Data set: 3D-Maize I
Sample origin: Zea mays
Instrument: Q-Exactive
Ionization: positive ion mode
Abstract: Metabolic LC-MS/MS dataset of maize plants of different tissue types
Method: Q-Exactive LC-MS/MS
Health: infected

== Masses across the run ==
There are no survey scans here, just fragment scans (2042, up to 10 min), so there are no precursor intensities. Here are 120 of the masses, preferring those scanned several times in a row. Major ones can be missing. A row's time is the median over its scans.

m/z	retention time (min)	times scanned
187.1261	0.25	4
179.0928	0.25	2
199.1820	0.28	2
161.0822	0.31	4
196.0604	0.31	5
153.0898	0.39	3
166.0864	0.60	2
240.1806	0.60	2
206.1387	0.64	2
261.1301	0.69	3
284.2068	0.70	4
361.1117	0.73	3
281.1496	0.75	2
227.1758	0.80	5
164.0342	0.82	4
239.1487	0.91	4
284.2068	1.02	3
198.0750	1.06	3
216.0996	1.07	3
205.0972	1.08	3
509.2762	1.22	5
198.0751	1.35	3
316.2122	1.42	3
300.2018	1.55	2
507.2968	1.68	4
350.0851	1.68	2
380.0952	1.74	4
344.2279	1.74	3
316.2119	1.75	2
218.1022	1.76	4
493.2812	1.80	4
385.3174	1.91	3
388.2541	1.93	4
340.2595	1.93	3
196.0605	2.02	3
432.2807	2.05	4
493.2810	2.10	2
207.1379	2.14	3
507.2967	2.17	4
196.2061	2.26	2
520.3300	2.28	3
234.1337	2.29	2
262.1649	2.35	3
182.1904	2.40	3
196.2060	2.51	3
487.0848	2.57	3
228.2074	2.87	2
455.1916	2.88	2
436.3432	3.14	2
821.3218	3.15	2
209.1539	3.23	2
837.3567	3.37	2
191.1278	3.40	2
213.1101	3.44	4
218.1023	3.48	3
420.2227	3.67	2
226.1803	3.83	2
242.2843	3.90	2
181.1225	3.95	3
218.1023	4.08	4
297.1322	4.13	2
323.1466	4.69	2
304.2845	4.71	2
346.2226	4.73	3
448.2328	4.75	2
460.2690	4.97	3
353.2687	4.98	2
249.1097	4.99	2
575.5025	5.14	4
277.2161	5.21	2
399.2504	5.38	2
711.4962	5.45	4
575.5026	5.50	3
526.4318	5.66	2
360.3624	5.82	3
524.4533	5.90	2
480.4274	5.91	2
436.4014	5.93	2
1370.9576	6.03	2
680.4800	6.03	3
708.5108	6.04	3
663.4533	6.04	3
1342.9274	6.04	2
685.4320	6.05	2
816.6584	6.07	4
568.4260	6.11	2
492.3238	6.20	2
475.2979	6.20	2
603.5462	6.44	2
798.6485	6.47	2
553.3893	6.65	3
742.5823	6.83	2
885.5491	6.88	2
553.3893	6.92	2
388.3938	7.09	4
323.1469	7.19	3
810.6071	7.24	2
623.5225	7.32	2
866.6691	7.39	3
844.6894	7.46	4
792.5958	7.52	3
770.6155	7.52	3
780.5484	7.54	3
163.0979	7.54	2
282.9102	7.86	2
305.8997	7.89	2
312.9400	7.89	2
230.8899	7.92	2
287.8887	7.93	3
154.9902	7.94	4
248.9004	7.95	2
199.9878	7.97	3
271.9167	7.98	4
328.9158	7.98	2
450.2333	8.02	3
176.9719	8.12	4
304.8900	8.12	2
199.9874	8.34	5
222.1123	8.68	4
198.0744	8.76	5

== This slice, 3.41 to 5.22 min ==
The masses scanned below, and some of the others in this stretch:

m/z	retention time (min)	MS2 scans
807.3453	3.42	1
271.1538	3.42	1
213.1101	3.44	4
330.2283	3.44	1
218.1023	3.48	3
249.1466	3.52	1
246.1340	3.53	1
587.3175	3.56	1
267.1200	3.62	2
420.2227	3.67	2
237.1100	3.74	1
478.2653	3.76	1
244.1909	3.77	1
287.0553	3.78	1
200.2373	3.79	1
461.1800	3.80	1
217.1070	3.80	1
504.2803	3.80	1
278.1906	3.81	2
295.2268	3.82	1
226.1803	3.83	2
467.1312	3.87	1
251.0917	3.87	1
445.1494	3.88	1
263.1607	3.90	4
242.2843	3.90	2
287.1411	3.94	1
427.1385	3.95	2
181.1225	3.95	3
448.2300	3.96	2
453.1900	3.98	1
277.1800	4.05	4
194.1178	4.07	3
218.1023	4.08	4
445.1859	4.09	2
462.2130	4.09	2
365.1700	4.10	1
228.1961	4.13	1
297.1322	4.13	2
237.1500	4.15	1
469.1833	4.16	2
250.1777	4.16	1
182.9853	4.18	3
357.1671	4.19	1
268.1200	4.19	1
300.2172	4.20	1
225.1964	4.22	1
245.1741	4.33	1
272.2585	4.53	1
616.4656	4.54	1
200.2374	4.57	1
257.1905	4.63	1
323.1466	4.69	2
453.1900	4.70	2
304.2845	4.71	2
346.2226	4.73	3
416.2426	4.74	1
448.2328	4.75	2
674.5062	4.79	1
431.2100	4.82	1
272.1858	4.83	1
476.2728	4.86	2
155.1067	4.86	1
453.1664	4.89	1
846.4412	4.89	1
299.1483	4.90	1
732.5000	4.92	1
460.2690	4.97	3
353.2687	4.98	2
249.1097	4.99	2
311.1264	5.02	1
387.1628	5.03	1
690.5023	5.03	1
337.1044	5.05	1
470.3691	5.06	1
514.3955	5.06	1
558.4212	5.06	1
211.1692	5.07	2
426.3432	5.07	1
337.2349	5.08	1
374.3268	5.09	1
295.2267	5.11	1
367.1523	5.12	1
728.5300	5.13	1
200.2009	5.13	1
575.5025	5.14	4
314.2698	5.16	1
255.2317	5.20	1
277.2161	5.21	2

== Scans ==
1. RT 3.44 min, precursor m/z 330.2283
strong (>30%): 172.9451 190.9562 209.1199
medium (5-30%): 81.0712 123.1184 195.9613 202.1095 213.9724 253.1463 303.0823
Best ion formula, uncertain: C17H32NO5+. A better scan would help confirm this. Much of the strong signal is not assigned to this ion.

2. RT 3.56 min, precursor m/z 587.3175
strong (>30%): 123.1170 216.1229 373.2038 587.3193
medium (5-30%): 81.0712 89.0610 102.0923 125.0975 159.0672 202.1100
Fragments with one fitting formula: 159.0672 C8H7N4+, 123.1170 C9H15+, 102.0923 C5H12NO+.

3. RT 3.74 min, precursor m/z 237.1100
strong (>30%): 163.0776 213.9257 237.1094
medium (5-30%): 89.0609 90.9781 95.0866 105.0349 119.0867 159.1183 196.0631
The ion is C11H18NaO4+. This ion alone may not settle the call.

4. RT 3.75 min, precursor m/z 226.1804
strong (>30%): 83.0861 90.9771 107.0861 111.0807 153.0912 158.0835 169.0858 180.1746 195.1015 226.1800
The ion is C13H24NO2+. A better scan would help confirm this.

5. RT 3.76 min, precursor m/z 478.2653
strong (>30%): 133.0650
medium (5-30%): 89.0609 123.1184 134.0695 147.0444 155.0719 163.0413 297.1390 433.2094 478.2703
The ion is C22H40NO10+. A better scan would help confirm this. (p = 0.91).
Annotated peaks: m/z 89.0609 C4H9O2+; m/z 133.0650 C9H9O+; m/z 147.0444 C9H7O2+; m/z 433.2094 C20H33O10+; m/z 478.2703 C22H40NO10+ (precursor)

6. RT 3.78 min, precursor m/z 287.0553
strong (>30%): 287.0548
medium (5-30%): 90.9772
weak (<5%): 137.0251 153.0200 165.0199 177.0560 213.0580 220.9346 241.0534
Likely inorganic or metal-containing ion. (p = 0.80)

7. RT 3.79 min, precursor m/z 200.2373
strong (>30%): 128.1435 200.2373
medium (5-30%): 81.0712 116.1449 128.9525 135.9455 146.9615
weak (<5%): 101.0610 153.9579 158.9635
Best ion formula, uncertain: C13H30N+.

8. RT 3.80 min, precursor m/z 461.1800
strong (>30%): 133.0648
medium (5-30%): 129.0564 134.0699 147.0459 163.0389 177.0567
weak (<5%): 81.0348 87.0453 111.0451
Best ion formula, uncertain: C24H29O9+. A better scan would help confirm this. (p = 0.75).
Annotated peaks: m/z 87.0453 C4H7O2+; m/z 133.0648 C9H9O+; m/z 163.0389 C9H7O3+

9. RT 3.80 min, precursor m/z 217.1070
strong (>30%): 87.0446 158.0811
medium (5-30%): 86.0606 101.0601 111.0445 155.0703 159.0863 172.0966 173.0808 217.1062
Best ion formula, uncertain: C9H14N4NaO+. This spectrum alone may not be enough to confirm it. (p = 0.56).
Annotated peaks: m/z 86.0606 C4H8NO+; m/z 158.0811 C8H11N2Na+•; m/z 173.0808 C7H10N4Na+; m/z 217.1062 C9H14N4NaO+ (precursor)
Possible structures for C9H14N4O [M+Na]+ (probability): Azimexon, CC(C)(N1CC1C#N)N1CC1C(N)=O, p=0.42; none of these, p=0.58

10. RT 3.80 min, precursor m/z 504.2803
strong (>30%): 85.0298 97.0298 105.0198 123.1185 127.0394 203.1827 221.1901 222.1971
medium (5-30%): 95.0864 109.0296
The ion is C24H42NO10+. A better scan would help confirm this.

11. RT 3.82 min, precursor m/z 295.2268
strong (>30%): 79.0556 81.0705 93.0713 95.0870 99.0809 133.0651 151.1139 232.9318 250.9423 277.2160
The ion is C18H31O3+. A better scan would help confirm this.

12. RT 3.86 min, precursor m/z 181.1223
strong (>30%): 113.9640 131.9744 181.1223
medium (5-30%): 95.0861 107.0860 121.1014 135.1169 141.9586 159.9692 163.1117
The ion is C11H17O2+. A better scan would help confirm this.

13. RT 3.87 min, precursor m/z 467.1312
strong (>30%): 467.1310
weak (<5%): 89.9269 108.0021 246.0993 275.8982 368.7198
The ion is C23H24NaO9+. This ion alone may not settle the call.

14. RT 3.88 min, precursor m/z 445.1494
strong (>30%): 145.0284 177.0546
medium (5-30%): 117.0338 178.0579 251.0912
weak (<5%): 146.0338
[M+H]+ of C23H24O9; best candidate, uncertain: Diferuloyl glycerol, COc1cc(C=CC(=O)OCC(O)COC(=O)C=Cc2ccc(O)c(OC)c2)ccc1O. (p = 0.61).
Annotated peaks: m/z 117.0338 C8H5O+; m/z 145.0284 C9H5O2+; m/z 177.0546 C10H9O3+; m/z 251.0912 C13H15O5+
Possible structures for C23H24O9 [M+H]+ (probability): Diferuloyl glycerol, COc1cc(C=CC(=O)OCC(O)COC(=O)C=Cc2ccc(O)c(OC)c2)ccc1O, p=0.61; 1,2-diferuloyl-glycerol, COc1cc(C=CC(=O)OCC(CO)OC(=O)C=Cc2ccc(O)c(OC)c2)ccc1O, p=0.26; none of these, p=0.13

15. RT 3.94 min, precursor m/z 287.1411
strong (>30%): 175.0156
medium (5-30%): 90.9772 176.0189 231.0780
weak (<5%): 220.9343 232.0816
Best ion formula, uncertain: C14H24O4P+. (p = 0.64).
Annotated peaks: m/z 175.0156 C6H8O4P+; m/z 231.0780 C10H16O4P+
Possible structures for C14H23O4P [M+H]+ (probability): dibutyl phenyl phosphate, CCCCOP(=O)(OCCCC)Oc1ccccc1, p=0.38; none of these, p=0.62

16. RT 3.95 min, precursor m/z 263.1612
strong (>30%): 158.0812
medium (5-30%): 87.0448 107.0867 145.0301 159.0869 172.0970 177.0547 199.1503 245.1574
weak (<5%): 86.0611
Best ion formula, uncertain: C11H23N2O5+. A better scan would help confirm this. (p = 0.71).
Annotated peaks: m/z 86.0611 C4H8NO+; m/z 87.0448 C4H7O2+; m/z 107.0867 C8H11+; m/z 158.0812 C7H12NO3+; m/z 172.0970 C8H14NO3+

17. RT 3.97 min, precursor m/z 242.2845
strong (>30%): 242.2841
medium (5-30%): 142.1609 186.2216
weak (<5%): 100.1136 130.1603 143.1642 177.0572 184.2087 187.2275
The ion is C16H36N+. A better scan would help confirm this.

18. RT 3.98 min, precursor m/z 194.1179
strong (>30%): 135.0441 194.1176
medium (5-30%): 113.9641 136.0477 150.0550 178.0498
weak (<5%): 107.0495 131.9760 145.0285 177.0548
Ion C11H16NO2+, likely [M+H]+ of C11H15NO2; structure open. (p = 0.73).
Annotated peaks: m/z 107.0495 C7H7O+; m/z 135.0441 C8H7O2+; m/z 150.0550 C8H8NO2+; m/z 194.1176 C11H16NO2+ (precursor)

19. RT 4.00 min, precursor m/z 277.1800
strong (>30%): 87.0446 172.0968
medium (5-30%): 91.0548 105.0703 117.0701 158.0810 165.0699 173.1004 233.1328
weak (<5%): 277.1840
Best ion formula, uncertain: C17H25O3+. This spectrum alone may not be enough to confirm it. Much of the strong signal is not assigned to this ion.

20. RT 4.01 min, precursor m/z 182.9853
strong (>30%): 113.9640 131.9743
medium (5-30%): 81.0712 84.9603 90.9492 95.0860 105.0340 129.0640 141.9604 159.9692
Likely inorganic or metal-containing ion. (p = 0.80)

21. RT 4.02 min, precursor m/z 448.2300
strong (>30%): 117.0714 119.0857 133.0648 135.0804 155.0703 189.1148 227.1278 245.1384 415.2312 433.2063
Fragments with one fitting formula: 119.0857 C9H11+.

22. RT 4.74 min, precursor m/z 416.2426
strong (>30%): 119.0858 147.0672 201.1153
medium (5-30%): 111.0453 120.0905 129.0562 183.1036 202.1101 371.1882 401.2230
Fragments with one fitting formula: 147.0672 C7H7N4+, 119.0858 C9H11+.

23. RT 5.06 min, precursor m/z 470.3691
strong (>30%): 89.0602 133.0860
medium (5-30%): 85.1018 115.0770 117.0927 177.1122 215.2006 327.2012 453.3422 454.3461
[M+NH4]+ of C23H48O8; best candidate, uncertain: CCCCCCCCCOCCOCCOCCOCCOCCOCCOCCO. (p = 0.62). Likely class: Organooxygen compounds.
Annotated peaks: m/z 85.1018 C6H13+; m/z 89.0602 C4H9O2+; m/z 133.0860 C6H13O3+; m/z 177.1122 C8H17O4+; m/z 215.2006 C13H27O2+; m/z 327.2012 C14H31O8+; m/z 453.3422 C23H49O8+
Possible structures for C23H48O8 [M+NH4]+ (probability): CCCCCCCCCOCCOCCOCCOCCOCCOCCOCCO, p=0.62; none of these, p=0.38

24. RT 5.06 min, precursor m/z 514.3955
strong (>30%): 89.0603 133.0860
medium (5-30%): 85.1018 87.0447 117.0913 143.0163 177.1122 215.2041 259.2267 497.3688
[M+NH4]+ of C25H52O9; best candidate, uncertain: CCCCCCCCCOCCOCCOCCOCCOCCOCCOCCOCCO. (p = 0.64). Likely class: Organooxygen compounds.
Annotated peaks: m/z 85.1018 C6H13+; m/z 87.0447 C4H7O2+; m/z 89.0603 C4H9O2+; m/z 117.0913 C6H13O2+; m/z 133.0860 C6H13O3+; m/z 177.1122 C8H17O4+; m/z 259.2267 C15H31O3+; m/z 497.3688 C25H53O9+
Possible structures for C25H52O9 [M+NH4]+ (probability): CCCCCCCCCOCCOCCOCCOCCOCCOCCOCCOCCO, p=0.64; none of these, p=0.36

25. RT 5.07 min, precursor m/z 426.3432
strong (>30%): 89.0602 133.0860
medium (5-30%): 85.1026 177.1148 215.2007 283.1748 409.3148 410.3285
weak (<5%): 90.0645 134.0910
[M+NH4]+ of C21H44O7; best candidate, uncertain: CCCCCCCCCOCCOCCOCCOCCOCCOCCO. (p = 0.59). Likely class: Organooxygen compounds. A better scan would help confirm this.
Annotated peaks: m/z 89.0602 C4H9O2+; m/z 133.0860 C6H13O3+; m/z 177.1148 C11H15NO+•; m/z 215.2007 C13H27O2+; m/z 283.1748 C12H27O7+
Possible structures for C21H44O7 [M+NH4]+ (probability): CCCCCCCCCOCCOCCOCCOCCOCCOCCO, p=0.59; none of these, p=0.41

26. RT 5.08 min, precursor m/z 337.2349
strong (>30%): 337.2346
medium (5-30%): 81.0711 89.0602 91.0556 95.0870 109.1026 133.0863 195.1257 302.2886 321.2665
Best ion formula, uncertain: C18H34NaO4+. A better scan would help confirm this.

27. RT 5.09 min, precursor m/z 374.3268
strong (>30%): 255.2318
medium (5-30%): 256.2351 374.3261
[M]+ of C21H44NO4; probably bis(2-hydroxyethyl)-methyl-(2-tetradecanoyloxyethyl)azanium, CCCCCCCCCCCCCC(=O)OCC[N+](C)(CCO)CCO or a near isomer. (p = 0.73).
Annotated peaks: m/z 255.2318 C16H31O2+; m/z 374.3261 C21H44NO4+ (precursor)

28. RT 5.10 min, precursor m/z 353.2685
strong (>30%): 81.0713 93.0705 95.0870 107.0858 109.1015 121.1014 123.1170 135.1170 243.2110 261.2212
Best ion formula, uncertain: C21H37O4+. A better scan would help confirm this.

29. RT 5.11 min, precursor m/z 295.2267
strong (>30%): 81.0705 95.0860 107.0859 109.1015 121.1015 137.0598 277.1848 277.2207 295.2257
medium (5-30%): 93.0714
Fragments with one fitting formula: 121.1015 C9H13+, 109.1015 C8H13+, 107.0859 C8H11+, 95.0860 C7H11+, 81.0705 C6H9+.

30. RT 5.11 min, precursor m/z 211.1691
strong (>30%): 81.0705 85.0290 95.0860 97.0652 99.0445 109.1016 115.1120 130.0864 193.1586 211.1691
Ion C13H23O2+, likely [M+H]+ of C13H22O2; structure open. (p = 0.77).
Annotated peaks: m/z 81.0705 C6H9+; m/z 85.0290 C4H5O2+; m/z 95.0860 C7H11+; m/z 97.0652 C6H9O+; m/z 99.0445 C5H7O2+; m/z 109.1016 C8H13+; m/z 115.1120 C7H15O+; m/z 193.1586 C13H21O+; m/z 211.1691 C13H23O2+ (precursor)

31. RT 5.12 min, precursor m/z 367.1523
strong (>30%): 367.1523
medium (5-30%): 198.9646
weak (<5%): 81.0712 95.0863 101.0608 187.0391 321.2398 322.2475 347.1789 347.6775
Fragments with one fitting formula: 95.0863 C7H11+.

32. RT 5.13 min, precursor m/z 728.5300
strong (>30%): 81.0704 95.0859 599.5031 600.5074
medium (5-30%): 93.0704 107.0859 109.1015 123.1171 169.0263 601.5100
Fragments with one fitting formula: 123.1171 C9H15+, 109.1015 C8H13+, 107.0859 C8H11+, 95.0859 C7H11+, 93.0704 C7H9+, 81.0704 C6H9+.

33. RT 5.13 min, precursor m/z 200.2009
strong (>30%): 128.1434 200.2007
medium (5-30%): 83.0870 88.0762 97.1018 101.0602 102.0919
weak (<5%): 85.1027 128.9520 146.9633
Ion C12H26NO+, likely [M+H]+ of C12H25NO; structure open. (p = 0.86).
Annotated peaks: m/z 88.0762 C4H10NO+; m/z 97.1018 C7H13+; m/z 102.0919 C5H12NO+; m/z 128.1434 C8H18N+; m/z 200.2007 C12H26NO+ (precursor)
Possible structures for C12H25NO [M+H]+ (probability): Dodecanamide, CCCCCCCCCCCC(N)=O, p=0.15; none of these, p=0.85

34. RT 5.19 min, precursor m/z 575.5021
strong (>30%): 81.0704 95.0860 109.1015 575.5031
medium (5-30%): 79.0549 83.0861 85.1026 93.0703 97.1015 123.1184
Best ion formula, uncertain: C37H67O4+. A better scan would help confirm this. (p = 0.79).
Annotated peaks: m/z 79.0549 C6H7+; m/z 81.0704 C6H9+; m/z 83.0861 C6H11+; m/z 93.0703 C7H9+; m/z 95.0860 C7H11+; m/z 97.1015 C7H13+; m/z 109.1015 C8H13+; m/z 575.5031 C37H67O4+ (precursor)

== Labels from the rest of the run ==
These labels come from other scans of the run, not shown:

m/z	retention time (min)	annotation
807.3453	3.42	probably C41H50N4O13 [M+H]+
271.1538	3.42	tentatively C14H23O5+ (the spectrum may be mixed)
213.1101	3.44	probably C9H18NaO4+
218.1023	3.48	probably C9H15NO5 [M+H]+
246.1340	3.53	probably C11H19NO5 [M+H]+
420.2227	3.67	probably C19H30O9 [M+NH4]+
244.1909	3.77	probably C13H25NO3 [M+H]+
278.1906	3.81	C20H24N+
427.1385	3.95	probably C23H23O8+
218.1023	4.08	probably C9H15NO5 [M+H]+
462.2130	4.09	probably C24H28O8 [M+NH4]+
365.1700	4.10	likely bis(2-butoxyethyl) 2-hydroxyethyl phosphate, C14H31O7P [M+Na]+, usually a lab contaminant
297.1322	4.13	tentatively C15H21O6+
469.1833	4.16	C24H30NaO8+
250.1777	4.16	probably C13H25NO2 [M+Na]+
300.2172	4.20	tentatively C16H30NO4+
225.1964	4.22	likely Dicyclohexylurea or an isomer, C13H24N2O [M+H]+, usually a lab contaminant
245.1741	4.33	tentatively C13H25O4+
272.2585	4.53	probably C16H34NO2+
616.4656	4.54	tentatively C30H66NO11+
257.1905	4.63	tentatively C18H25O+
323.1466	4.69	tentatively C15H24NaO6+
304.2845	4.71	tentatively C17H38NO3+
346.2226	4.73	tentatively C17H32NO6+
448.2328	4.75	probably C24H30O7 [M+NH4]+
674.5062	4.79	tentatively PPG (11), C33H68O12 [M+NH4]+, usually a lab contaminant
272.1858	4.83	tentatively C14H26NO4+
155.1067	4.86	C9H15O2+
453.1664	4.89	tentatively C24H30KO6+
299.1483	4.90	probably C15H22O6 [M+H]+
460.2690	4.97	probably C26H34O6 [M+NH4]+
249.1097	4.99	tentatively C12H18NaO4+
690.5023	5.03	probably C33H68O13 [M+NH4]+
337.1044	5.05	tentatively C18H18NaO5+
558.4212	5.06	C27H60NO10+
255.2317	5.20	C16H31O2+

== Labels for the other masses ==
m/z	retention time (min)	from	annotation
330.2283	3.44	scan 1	tentatively C17H32NO5+ (the spectrum may be mixed)
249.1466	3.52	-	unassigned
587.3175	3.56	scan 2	unassigned
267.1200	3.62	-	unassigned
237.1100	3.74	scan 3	probably C11H18NaO4+
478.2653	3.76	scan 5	probably C22H40NO10+
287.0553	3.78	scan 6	probably an inorganic or metal-containing ion
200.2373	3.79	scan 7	tentatively C13H30N+
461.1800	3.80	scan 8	tentatively C24H29O9+
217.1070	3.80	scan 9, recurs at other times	tentatively C9H14N4NaO+ (perhaps background, or a peak's tail)
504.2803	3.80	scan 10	probably C24H42NO10+
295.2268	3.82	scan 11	probably C18H31O3+
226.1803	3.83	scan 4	probably C13H24NO2+
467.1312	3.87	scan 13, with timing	probably [M+Na]+ of the molecule that gives 445.1494 (tentatively Diferuloyl glycerol)
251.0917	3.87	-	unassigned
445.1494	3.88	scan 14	tentatively Diferuloyl glycerol, C23H24O9 [M+H]+
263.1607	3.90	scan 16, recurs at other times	tentatively C11H23N2O5+ (perhaps background, or a peak's tail)
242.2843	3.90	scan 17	probably C16H36N+
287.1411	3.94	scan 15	tentatively C14H24O4P+
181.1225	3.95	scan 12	probably C11H17O2+
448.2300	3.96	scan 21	unassigned
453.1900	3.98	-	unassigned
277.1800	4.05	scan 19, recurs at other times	tentatively C17H25O3+ (the spectrum may be mixed) (perhaps background, or a peak's tail)
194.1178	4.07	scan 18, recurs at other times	probably C11H15NO2 [M+H]+ (perhaps background, or a peak's tail)
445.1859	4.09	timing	probably [M+H]+ of the molecule that gives 462.2130 (C24H28O8)
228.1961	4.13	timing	probably [M+H]+ of the molecule that gives 250.1777 (C13H25NO2)
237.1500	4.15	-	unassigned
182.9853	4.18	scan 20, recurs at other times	probably an inorganic or metal-containing ion (perhaps background, or a peak's tail)
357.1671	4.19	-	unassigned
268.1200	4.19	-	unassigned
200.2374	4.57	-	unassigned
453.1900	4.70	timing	probably [M+Na]+ of the molecule that gives 448.2328 (C24H30O7)
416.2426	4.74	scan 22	unassigned
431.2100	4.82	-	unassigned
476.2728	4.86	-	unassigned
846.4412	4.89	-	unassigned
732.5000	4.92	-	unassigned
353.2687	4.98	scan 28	tentatively C21H37O4+
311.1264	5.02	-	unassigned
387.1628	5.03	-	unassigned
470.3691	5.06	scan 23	tentatively CCCCCCCCCOCCOCCOCCOCCOCCOCCOCCO, C23H48O8 [M+NH4]+, usually a lab contaminant
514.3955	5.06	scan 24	tentatively CCCCCCCCCOCCOCCOCCOCCOCCOCCOCCOCCO, C25H52O9 [M+NH4]+, usually a lab contaminant
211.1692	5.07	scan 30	probably C13H22O2 [M+H]+
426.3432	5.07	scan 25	tentatively CCCCCCCCCOCCOCCOCCOCCOCCOCCO, C21H44O7 [M+NH4]+, usually a lab contaminant
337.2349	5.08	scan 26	tentatively C18H34NaO4+
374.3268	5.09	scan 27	likely bis(2-hydroxyethyl)-methyl-(2-tetradecanoyloxyethyl)azanium or an isomer, C21H44NO4 [M]+, usually a lab contaminant
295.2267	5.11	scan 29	unassigned
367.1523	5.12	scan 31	unassigned
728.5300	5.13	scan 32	unassigned
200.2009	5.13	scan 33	probably C12H25NO [M+H]+
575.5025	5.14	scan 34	tentatively C37H67O4+
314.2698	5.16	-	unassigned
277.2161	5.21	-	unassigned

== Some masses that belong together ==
- At 3.88 min, 2 masses probably come from one molecule, tentatively Diferuloyl glycerol (C23H24O9): 445.1494 [M+H]+ and 467.1312 [M+Na]+.
- At 4.09 min, 2 masses probably come from one molecule, C24H28O8: 462.2130 [M+NH4]+ and 445.1859 [M+H]+.
- At 4.16 min, 2 masses probably come from one molecule, C13H25NO2: 250.1777 [M+Na]+ and 228.1961 [M+H]+.
- At 4.75 min, 2 masses probably come from one molecule, C24H30O7: 448.2328 [M+NH4]+ and 453.1900 [M+Na]+.